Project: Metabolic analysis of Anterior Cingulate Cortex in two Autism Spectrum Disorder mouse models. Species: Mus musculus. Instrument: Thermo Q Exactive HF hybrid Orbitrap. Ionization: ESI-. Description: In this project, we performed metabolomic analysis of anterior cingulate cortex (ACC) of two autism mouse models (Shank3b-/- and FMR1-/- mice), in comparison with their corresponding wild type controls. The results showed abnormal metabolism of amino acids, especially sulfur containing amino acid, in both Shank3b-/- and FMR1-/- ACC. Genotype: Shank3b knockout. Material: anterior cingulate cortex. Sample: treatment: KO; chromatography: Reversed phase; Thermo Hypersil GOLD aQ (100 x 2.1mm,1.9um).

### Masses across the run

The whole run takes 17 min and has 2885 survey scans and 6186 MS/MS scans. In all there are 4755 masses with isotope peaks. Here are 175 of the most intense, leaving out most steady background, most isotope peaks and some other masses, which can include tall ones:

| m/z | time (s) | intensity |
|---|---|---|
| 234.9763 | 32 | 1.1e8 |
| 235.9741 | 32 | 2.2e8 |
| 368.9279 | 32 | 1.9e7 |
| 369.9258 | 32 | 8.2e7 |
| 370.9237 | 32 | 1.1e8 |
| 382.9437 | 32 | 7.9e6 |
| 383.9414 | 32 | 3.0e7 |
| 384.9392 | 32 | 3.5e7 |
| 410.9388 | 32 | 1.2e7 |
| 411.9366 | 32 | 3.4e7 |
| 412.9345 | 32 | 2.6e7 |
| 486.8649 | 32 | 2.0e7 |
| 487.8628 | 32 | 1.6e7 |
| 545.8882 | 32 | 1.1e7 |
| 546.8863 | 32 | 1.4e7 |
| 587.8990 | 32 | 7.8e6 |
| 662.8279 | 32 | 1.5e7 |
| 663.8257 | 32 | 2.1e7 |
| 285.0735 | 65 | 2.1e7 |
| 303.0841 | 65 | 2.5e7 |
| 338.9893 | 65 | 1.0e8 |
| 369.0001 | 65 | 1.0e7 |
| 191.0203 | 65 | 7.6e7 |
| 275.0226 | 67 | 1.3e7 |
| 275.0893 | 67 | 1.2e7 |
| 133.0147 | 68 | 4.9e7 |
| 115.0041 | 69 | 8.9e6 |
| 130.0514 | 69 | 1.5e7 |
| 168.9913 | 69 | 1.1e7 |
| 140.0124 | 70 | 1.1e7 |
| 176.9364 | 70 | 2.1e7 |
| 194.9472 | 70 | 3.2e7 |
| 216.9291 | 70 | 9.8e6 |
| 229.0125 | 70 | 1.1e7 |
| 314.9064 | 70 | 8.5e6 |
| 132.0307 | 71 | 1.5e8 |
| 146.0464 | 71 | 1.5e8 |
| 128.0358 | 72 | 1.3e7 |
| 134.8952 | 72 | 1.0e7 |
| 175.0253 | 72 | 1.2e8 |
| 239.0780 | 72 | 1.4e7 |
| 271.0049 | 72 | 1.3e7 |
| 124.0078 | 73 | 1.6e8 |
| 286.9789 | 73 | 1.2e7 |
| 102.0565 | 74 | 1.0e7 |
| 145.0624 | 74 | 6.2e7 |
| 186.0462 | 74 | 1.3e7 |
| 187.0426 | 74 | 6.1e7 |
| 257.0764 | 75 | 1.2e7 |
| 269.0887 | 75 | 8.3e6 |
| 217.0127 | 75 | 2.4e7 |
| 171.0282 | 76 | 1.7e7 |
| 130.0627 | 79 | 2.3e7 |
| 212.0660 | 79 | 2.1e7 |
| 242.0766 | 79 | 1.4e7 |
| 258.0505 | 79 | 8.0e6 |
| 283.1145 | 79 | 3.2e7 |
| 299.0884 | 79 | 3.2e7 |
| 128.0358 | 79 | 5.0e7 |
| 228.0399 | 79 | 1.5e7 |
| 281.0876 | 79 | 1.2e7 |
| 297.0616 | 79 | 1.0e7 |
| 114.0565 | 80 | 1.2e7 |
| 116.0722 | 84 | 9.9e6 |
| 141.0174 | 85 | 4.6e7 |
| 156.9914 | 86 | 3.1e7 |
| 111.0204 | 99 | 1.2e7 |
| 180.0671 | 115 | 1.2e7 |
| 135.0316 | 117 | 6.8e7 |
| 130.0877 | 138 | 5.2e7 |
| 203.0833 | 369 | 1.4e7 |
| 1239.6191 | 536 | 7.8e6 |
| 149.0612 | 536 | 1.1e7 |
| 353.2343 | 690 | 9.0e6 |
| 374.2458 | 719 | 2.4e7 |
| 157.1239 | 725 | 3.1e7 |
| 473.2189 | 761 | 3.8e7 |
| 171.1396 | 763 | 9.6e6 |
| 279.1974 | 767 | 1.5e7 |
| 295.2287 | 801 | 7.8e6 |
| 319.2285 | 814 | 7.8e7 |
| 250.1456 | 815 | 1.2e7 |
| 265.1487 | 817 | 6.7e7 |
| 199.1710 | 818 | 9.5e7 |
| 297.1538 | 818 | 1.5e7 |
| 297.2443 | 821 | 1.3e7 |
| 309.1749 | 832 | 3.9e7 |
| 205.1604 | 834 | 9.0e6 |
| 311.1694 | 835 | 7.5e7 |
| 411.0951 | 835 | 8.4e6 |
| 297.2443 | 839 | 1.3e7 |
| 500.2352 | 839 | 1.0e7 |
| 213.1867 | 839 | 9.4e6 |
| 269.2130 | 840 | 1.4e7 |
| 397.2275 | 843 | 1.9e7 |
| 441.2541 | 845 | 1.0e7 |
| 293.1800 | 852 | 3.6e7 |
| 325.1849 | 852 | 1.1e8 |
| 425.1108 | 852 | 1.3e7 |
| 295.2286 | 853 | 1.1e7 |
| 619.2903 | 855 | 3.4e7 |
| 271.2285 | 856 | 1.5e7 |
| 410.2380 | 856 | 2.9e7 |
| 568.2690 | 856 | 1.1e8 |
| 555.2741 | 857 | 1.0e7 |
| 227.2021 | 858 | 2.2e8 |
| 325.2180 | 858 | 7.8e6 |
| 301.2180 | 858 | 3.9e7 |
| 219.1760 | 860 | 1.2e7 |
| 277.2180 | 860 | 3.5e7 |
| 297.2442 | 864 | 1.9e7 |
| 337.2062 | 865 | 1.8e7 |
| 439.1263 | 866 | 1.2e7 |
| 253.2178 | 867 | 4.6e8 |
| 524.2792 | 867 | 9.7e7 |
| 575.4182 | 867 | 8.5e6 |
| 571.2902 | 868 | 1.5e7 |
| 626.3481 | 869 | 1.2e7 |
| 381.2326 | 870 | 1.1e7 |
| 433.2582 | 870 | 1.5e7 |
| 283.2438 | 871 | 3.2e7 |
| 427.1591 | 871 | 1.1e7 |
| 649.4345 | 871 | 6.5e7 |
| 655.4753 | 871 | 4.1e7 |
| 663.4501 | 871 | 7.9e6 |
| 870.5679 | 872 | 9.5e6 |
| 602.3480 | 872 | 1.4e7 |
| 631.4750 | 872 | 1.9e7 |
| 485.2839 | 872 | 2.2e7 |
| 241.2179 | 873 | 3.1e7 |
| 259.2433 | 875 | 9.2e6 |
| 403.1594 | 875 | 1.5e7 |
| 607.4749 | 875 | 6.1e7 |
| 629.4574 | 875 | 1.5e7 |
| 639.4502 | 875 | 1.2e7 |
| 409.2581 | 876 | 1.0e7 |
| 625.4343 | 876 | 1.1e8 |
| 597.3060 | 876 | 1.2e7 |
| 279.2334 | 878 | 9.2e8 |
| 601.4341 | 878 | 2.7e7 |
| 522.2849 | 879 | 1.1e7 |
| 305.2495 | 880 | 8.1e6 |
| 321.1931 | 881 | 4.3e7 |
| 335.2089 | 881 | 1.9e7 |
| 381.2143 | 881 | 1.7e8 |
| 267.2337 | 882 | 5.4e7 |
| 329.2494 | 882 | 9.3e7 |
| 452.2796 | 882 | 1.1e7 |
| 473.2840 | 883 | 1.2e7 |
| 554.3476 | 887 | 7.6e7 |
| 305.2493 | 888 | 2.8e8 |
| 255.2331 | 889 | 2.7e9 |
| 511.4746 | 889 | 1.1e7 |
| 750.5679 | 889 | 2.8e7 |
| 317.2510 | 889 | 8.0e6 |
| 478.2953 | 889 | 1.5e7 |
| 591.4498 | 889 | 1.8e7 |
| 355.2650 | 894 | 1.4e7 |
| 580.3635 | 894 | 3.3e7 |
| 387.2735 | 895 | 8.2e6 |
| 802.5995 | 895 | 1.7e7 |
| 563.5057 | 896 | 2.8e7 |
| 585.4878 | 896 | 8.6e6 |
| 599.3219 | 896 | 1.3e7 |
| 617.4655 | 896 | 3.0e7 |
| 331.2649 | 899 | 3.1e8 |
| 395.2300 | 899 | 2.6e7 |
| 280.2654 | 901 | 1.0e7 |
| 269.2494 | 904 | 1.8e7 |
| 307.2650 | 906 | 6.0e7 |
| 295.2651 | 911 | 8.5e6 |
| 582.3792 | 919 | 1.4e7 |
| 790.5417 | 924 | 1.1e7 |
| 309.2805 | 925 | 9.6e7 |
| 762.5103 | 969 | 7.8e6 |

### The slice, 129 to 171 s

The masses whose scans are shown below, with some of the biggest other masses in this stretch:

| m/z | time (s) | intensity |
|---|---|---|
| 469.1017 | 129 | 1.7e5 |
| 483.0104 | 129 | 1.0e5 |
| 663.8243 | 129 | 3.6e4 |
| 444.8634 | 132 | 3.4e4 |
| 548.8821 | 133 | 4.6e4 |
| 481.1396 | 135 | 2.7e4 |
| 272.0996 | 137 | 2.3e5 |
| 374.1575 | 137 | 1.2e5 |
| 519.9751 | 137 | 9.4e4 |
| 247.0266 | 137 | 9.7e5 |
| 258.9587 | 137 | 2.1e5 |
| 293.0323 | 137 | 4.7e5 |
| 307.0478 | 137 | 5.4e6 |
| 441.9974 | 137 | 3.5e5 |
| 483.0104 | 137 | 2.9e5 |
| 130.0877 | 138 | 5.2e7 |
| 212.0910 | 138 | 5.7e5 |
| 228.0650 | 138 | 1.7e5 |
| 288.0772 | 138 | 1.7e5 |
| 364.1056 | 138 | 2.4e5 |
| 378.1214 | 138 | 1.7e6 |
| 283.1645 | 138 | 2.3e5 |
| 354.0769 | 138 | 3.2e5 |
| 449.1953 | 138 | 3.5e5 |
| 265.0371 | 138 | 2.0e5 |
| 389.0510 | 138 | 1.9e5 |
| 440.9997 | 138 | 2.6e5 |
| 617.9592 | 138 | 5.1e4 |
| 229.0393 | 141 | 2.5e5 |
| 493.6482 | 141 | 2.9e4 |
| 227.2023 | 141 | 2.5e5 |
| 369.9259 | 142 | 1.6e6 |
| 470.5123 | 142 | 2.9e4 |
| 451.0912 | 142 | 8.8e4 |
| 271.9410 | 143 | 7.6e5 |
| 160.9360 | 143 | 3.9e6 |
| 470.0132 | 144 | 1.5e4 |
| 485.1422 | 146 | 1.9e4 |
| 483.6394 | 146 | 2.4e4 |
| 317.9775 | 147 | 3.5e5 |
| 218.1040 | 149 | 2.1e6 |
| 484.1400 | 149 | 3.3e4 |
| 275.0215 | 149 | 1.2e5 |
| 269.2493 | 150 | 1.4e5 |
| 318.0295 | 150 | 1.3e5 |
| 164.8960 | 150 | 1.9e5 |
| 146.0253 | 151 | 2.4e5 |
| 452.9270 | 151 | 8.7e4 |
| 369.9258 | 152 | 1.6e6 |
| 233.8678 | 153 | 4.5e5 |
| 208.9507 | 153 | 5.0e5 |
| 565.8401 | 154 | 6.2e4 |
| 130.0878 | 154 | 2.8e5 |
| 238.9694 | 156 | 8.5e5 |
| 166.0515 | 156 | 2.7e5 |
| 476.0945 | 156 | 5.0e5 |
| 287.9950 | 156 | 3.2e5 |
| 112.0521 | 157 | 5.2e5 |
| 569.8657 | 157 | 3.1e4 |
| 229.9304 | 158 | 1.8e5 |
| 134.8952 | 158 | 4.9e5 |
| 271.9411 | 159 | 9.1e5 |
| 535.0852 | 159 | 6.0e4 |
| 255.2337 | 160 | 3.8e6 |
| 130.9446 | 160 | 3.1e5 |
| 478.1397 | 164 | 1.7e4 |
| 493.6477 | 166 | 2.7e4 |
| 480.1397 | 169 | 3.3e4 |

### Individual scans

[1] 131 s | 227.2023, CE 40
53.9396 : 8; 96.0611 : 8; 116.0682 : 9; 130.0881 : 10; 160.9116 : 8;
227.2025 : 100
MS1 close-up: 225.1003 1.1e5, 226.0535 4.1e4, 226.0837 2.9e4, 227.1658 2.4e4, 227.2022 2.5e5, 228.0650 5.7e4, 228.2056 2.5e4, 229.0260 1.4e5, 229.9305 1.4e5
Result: Best ion formula, uncertain: C14H27O2-.

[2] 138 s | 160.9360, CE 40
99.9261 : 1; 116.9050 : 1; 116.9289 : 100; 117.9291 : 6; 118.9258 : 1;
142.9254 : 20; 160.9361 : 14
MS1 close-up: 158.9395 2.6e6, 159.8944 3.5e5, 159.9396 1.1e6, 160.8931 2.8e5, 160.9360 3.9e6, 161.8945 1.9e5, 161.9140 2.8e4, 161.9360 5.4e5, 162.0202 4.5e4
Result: Likely inorganic or metal-containing ion. (p = 0.80)

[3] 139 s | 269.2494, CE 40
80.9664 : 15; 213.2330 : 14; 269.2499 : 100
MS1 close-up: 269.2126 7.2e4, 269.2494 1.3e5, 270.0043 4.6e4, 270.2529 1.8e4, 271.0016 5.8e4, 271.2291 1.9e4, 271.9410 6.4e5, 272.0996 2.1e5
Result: Composition C17H33O2-; not identified further. A better scan would help confirm this.

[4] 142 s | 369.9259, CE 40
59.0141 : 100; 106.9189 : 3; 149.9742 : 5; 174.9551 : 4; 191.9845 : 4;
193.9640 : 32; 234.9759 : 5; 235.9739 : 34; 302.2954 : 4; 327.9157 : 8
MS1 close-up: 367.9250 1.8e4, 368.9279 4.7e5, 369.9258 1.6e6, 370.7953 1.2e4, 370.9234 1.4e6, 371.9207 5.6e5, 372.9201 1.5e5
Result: Likely inorganic or metal-containing ion. (p = 0.80)

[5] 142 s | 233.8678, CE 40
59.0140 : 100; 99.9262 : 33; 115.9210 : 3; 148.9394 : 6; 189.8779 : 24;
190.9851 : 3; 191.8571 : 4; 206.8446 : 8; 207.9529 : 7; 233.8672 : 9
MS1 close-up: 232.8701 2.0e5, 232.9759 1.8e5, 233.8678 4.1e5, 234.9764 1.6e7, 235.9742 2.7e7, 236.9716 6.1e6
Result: Likely inorganic or metal-containing ion. (p = 0.80)

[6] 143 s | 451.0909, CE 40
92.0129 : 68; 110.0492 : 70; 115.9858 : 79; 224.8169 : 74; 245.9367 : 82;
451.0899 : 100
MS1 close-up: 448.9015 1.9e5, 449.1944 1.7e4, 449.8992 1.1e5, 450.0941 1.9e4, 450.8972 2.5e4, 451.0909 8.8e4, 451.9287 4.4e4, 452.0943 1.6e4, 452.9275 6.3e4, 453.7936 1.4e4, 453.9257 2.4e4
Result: Likely inorganic or metal-containing ion. (p = 0.65)

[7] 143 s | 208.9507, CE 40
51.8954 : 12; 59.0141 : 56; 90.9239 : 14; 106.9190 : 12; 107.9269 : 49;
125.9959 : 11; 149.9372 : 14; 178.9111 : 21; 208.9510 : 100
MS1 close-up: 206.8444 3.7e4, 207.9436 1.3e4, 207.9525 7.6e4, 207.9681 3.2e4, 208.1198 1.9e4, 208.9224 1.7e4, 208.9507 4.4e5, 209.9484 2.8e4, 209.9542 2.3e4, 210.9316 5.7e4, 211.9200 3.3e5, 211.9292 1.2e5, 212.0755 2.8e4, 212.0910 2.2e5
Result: Likely inorganic or metal-containing ion. (p = 0.80)

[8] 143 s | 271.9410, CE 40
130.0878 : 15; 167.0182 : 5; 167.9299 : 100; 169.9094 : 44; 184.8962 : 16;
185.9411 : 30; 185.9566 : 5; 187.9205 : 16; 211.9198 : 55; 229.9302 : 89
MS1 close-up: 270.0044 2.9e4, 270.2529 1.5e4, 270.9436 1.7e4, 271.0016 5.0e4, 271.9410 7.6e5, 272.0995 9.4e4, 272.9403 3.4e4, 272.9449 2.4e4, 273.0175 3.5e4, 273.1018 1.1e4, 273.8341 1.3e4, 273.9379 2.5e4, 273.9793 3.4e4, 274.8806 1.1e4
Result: Likely inorganic or metal-containing ion. (p = 0.80)

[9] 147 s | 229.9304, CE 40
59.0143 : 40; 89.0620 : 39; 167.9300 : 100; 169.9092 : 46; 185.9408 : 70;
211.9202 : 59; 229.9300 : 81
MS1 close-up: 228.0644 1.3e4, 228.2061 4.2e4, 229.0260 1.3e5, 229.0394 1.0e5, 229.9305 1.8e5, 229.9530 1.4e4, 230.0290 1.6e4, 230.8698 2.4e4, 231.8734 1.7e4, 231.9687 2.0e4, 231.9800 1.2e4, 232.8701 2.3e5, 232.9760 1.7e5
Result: Likely inorganic or metal-containing ion. (p = 0.80)

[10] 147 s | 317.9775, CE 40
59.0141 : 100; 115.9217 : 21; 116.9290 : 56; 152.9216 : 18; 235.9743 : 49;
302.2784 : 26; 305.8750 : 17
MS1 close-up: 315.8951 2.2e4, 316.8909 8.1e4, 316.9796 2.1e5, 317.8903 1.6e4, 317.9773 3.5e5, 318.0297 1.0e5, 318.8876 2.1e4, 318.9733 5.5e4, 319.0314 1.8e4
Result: Likely salt cluster ion: C6H11NO8PNaK-. (p = 0.82)

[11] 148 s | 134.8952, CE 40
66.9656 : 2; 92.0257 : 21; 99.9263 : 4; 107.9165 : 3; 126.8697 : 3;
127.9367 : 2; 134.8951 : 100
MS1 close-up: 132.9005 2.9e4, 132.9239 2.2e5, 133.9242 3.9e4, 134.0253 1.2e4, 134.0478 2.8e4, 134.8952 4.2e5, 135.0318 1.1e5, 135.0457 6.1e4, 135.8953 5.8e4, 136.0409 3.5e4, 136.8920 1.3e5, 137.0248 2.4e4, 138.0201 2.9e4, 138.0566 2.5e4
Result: Likely inorganic or metal-containing ion. (p = 0.65)

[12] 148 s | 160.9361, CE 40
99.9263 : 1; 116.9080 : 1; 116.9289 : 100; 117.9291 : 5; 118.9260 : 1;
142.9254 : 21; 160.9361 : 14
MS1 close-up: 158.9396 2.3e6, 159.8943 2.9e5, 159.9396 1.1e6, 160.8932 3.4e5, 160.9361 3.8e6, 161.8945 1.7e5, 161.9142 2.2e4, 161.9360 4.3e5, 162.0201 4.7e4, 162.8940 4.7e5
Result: Likely inorganic or metal-containing ion. (p = 0.80)

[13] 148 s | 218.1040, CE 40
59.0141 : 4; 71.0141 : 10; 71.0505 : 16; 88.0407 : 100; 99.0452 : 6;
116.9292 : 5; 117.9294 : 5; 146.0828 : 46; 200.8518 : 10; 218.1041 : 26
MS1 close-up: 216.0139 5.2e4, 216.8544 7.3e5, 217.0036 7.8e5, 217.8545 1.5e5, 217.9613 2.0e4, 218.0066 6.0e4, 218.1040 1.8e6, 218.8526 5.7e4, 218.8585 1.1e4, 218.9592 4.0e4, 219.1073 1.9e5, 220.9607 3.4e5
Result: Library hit: pantothenic acid; C9H17NO5; [M-H]-; CC(C)(CO)C(O)C(=O)NCCC(=O)O. Class: Organooxygen compounds.
Assigned peaks:
m/z 218.1041 C9H16NO5- precursor
m/z 146.0828 C6H12NO3- (piece *NC(=O)C(O)C(C)(C)CO)
m/z 99.0452 C5H7O2-
m/z 88.0407 C3H6NO2-
m/z 71.0505 C4H7O- (piece *C(C)(C)CO)
m/z 71.0141 C3H3O2-
m/z 59.0141 C2H3O2- acetate or sugar cross-ring ion

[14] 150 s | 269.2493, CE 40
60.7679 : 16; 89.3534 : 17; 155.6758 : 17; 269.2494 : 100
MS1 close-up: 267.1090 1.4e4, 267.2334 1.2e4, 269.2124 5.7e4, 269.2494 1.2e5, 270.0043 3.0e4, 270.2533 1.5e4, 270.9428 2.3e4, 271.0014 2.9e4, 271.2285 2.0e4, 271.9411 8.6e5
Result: Best ion formula, uncertain: C17H33O2-. A better scan would help confirm this.

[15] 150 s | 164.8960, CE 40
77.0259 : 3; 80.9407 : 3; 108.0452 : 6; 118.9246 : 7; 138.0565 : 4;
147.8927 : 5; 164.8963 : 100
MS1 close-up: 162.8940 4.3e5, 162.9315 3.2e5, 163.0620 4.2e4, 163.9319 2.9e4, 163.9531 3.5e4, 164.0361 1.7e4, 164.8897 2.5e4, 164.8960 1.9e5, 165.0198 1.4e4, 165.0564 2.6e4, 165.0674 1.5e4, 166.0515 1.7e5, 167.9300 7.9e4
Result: Likely inorganic or metal-containing ion. A better scan would help confirm this. (p = 0.78)

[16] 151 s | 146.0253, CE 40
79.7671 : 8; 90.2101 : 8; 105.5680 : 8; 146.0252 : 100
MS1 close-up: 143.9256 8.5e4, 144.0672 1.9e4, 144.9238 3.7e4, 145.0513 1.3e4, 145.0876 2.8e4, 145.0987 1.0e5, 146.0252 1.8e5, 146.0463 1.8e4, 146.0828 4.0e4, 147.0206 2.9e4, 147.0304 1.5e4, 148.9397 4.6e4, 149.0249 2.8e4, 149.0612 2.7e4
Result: Composition C8H4NO2-; not identified further. A better scan would help confirm this.

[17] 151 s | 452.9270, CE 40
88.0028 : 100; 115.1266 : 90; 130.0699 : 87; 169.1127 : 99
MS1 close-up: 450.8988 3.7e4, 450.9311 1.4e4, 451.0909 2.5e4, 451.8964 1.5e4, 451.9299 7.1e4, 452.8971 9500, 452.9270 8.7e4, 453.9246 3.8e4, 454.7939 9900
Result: Best ion formula, uncertain: C20H9Cl4O4-. A better scan would help confirm this. Much of the strong signal is not assigned to this ion.

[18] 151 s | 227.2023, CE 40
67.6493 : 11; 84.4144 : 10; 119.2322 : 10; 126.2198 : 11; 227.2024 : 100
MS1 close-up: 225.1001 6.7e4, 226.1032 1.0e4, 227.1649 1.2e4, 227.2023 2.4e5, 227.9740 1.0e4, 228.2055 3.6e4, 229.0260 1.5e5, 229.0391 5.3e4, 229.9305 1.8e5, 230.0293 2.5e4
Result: Best ion formula, uncertain: C14H27O2-. A better scan would help confirm this.

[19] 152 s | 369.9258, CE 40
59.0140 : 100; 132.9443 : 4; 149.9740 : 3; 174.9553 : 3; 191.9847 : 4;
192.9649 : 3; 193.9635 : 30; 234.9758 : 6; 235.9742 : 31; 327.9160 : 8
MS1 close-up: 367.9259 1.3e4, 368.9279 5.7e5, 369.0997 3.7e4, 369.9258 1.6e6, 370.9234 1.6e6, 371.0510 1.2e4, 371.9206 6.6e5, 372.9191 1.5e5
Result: Likely inorganic or metal-containing ion. (p = 0.80)

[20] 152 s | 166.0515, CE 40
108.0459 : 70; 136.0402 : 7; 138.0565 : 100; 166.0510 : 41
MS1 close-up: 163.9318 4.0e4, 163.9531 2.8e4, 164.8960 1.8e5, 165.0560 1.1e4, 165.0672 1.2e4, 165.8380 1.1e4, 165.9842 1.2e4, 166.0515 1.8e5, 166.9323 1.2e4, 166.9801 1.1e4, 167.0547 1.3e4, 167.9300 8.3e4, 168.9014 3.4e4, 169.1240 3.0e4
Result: Tentatively Pyridoxal, Cc1ncc(CO)c(C=O)c1O (C8H9NO3, [M-H]-). (p = 0.69). Likely class: Pyridines and derivatives.
Assigned peaks:
m/z 166.0510 C8H8NO3- precursor
m/z 138.0565 C7H8NO2- (loss of CO)
m/z 136.0402 C7H6NO2- (loss of CH2O)
m/z 108.0459 C6H6NO- (loss of C2H2O2)
Structure candidates for C8H9NO3 [M-H]-, most likely first:
Pyridoxal, Cc1ncc(CO)c(C=O)c1O (0.69)
6-methyl-1,3-dihydrofuro[3,4-c]pyridine-3,7-diol, Cc1ncc2c(c1O)COC2O (0.07)
3-hydroxy-5-(hydroxymethyl)-4-methylpyridine-2-carbaldehyde, Cc1c(CO)cnc(C=O)c1O (0.04)
not listed (0.20)

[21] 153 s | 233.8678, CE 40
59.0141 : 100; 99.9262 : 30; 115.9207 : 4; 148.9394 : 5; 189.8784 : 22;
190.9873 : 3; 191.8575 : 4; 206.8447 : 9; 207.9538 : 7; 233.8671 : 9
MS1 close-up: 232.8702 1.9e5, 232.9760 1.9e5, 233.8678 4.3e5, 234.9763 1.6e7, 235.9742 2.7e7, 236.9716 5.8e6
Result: Likely inorganic or metal-containing ion. (p = 0.80)

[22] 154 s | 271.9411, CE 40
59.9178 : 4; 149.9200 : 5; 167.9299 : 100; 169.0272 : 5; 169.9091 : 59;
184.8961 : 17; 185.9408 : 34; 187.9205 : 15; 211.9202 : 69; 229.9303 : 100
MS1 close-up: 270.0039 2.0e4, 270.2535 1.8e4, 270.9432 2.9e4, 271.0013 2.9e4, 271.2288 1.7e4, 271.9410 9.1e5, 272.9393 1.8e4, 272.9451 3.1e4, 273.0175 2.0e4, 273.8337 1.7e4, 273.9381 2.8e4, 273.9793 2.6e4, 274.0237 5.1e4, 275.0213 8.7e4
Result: Likely inorganic or metal-containing ion. (p = 0.80)

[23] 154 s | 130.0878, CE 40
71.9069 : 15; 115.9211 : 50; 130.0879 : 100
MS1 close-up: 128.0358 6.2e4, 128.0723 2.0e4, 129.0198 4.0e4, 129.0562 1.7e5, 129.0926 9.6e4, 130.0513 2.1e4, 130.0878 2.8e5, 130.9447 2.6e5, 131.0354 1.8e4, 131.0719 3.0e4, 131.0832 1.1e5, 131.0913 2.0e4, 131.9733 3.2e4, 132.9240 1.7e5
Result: Composition C6H12NO2-; not identified further. A better scan would help confirm this.

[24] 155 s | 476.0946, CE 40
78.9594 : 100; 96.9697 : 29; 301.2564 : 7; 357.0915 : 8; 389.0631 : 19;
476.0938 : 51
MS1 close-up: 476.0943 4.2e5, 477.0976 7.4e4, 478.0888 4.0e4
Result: Likely inorganic or metal-containing ion. (p = 0.80)

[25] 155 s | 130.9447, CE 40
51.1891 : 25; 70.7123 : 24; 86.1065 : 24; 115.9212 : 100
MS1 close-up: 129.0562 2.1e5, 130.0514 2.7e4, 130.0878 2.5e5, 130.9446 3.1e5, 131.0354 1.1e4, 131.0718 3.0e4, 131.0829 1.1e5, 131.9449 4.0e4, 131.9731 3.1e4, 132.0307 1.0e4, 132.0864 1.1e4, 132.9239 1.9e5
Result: Likely inorganic or metal-containing ion. A better scan would help confirm this. (p = 0.78)

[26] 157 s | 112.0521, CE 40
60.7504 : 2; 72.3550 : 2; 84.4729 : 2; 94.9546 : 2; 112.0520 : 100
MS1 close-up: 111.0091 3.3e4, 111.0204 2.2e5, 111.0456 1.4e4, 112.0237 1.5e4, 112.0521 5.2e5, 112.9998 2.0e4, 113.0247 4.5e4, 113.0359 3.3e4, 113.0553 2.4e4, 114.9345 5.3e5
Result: Best ion formula, uncertain: C4H6N3O-. A better scan would help confirm this.

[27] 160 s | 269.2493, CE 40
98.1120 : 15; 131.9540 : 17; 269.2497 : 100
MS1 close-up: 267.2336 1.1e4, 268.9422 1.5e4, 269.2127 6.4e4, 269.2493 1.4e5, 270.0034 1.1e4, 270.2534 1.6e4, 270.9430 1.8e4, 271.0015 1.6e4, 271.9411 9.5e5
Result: Best ion formula, uncertain: C17H33O2-. A better scan would help confirm this.

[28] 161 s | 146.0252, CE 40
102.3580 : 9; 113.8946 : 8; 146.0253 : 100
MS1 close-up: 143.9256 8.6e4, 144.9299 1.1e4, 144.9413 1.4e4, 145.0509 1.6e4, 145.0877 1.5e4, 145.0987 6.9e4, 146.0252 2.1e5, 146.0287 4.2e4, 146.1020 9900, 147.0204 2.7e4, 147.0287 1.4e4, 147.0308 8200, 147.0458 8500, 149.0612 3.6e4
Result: Best ion formula, uncertain: C8H4NO2-. A better scan would help confirm this.

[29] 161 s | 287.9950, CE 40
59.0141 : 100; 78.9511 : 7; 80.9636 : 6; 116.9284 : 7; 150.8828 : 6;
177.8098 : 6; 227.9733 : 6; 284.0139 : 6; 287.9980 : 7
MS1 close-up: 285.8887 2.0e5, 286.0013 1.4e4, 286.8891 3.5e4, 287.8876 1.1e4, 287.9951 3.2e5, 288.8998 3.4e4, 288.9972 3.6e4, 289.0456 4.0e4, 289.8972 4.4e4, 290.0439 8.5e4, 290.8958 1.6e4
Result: Formula candidates: C8H8N3O5P2-, score 0.12. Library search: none.

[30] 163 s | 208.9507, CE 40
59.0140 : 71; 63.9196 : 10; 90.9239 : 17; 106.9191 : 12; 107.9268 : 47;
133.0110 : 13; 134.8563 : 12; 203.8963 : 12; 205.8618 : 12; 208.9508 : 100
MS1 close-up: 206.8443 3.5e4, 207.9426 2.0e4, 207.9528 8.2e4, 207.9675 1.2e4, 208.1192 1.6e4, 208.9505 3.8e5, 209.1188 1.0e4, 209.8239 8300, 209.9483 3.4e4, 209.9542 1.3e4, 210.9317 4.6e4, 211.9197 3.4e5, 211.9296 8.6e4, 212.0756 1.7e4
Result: Likely inorganic or metal-containing ion. (p = 0.80)

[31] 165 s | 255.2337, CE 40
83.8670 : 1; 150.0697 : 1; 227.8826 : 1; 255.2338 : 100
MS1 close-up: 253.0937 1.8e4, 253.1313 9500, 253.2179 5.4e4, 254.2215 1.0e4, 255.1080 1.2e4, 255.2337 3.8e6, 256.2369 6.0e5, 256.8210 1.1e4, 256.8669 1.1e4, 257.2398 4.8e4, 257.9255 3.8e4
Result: Composition C16H31O2-; not identified further.

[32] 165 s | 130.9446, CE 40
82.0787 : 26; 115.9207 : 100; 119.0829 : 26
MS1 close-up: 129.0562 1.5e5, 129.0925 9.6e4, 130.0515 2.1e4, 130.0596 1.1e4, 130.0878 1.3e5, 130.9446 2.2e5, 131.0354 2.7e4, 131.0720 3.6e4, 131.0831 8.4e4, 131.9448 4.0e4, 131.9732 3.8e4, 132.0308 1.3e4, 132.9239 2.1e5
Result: Likely inorganic or metal-containing ion. A better scan would help confirm this. (p = 0.78)

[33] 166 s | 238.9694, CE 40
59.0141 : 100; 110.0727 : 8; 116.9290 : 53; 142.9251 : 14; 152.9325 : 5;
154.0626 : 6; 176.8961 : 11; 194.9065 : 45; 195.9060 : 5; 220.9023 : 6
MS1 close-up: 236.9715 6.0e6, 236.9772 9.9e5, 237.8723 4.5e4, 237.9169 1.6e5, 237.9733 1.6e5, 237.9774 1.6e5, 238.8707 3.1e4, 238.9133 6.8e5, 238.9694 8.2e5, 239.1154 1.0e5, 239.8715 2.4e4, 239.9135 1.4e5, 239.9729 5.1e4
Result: No confident formula. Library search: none. The spectrum may be mixed.

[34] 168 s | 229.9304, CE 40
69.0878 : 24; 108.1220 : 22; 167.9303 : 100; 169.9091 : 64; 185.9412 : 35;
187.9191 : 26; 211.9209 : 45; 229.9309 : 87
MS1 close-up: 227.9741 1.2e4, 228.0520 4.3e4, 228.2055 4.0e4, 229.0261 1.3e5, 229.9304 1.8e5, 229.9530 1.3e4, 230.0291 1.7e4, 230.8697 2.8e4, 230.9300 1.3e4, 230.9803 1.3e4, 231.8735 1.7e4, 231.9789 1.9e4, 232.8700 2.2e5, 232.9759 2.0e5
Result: Likely inorganic or metal-containing ion. (p = 0.80)

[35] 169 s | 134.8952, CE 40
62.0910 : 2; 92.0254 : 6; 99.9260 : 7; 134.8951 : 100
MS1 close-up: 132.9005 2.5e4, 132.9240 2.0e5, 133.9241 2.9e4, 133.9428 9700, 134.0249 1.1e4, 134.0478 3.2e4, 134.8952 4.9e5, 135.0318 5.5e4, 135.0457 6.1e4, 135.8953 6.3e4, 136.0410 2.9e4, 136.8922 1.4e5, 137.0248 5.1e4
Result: Likely inorganic or metal-containing ion. A better scan would help confirm this. (p = 0.73)

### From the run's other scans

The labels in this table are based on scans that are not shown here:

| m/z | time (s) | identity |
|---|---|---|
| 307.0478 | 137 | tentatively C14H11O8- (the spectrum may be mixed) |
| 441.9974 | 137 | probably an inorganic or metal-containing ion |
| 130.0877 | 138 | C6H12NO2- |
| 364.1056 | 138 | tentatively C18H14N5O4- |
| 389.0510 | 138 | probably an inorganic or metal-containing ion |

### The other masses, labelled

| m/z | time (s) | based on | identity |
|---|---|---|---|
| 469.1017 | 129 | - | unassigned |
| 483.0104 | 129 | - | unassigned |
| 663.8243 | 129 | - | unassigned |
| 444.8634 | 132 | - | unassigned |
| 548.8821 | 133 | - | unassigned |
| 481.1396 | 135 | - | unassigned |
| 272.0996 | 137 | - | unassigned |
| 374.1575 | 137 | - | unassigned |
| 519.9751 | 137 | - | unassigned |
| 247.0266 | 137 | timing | probably [M-H]- of the molecule that gives 307.0478 (tentatively C12H8O6) |
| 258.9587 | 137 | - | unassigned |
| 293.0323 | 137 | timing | probably [M+HCOO]- of the molecule that gives 307.0478 (tentatively C12H8O6) |
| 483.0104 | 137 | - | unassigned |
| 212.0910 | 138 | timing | probably [M-H+CH3COONa]- of the molecule that gives 130.0877 (C6H13NO2) |
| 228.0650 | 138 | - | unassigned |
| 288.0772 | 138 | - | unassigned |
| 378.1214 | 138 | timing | probably [M+CH3COO]- of the molecule that gives 364.1056 (tentatively C17H13N5O2) |
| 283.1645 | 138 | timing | probably [2M+Na-2H]- of the molecule that gives 130.0877 (C6H13NO2) |
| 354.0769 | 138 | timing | probably [M+Cl]- of the molecule that gives 364.1056 (tentatively C17H13N5O2) |
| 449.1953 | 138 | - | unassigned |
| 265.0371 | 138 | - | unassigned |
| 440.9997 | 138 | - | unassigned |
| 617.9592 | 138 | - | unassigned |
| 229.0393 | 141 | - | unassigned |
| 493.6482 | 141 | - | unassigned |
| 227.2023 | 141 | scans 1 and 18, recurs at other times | tentatively C14H27O2- (perhaps background, or a peak's tail) |
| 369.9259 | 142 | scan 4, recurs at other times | probably an inorganic or metal-containing ion (perhaps background, or a peak's tail) |
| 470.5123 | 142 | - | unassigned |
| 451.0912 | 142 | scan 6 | probably an inorganic or metal-containing ion |
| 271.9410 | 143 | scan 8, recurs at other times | probably an inorganic or metal-containing ion (perhaps background, or a peak's tail) |
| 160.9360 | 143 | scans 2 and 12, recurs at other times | probably an inorganic or metal-containing ion (perhaps background, or a peak's tail) |
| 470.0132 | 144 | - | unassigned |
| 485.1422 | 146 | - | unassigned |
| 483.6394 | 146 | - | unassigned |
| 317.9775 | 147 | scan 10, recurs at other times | probably a salt cluster ion (perhaps background, or a peak's tail) |
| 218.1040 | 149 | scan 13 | putatively pantothenic acid, C9H17NO5 [M-H]- |
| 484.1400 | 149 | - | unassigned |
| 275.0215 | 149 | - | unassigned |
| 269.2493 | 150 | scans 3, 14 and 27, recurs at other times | probably C17H33O2- (perhaps background, or a peak's tail) |
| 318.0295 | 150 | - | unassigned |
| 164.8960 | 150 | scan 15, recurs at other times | probably an inorganic or metal-containing ion (perhaps background, or a peak's tail) |
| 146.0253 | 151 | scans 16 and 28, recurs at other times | probably C8H4NO2- (perhaps background, or a peak's tail) |
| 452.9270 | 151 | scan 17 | tentatively C20H9Cl4O4- (the spectrum may be mixed) |
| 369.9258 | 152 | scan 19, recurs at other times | probably an inorganic or metal-containing ion (perhaps background, or a peak's tail) |
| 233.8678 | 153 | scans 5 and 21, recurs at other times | probably an inorganic or metal-containing ion (perhaps background, or a peak's tail) |
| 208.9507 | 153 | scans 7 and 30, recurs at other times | probably an inorganic or metal-containing ion (perhaps background, or a peak's tail) |
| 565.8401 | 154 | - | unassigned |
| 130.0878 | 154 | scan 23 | probably C6H12NO2- |
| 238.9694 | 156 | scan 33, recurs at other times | unassigned (perhaps background, or a peak's tail) |
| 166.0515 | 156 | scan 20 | tentatively Pyridoxal, C8H9NO3 [M-H]- |
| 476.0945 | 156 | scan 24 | probably an inorganic or metal-containing ion |
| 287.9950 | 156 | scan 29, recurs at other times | unassigned (perhaps background, or a peak's tail) |
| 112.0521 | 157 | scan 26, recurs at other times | tentatively C4H6N3O- (perhaps background, or a peak's tail) |
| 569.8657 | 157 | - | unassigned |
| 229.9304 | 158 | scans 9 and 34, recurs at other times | probably an inorganic or metal-containing ion (perhaps background, or a peak's tail) |
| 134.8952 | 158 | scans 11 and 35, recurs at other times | probably an inorganic or metal-containing ion (perhaps background, or a peak's tail) |
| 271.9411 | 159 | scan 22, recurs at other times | probably an inorganic or metal-containing ion (perhaps background, or a peak's tail) |
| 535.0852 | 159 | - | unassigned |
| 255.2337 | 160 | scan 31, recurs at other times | probably C16H31O2- (perhaps background, or a peak's tail) |
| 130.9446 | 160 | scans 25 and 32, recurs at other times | probably an inorganic or metal-containing ion (perhaps background, or a peak's tail) |
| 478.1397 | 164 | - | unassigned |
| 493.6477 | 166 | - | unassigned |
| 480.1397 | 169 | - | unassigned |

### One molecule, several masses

- At 137 s, 3 masses probably come from one molecule, C12H8O6: 307.0478 [M+CH3COO]-, 247.0266 [M-H]- and 293.0323 [M+HCOO]-.
- At 138 s, 3 masses probably come from one molecule, C6H13NO2: 130.0877 [M-H]-, 212.0910 [M-H+CH3COONa]- and 283.1645 [2M+Na-2H]-.
- At 138 s, 3 masses probably come from one molecule, C17H13N5O2: 364.1056 [M+HCOO]-, 378.1214 [M+CH3COO]- and 354.0769 [M+Cl]-.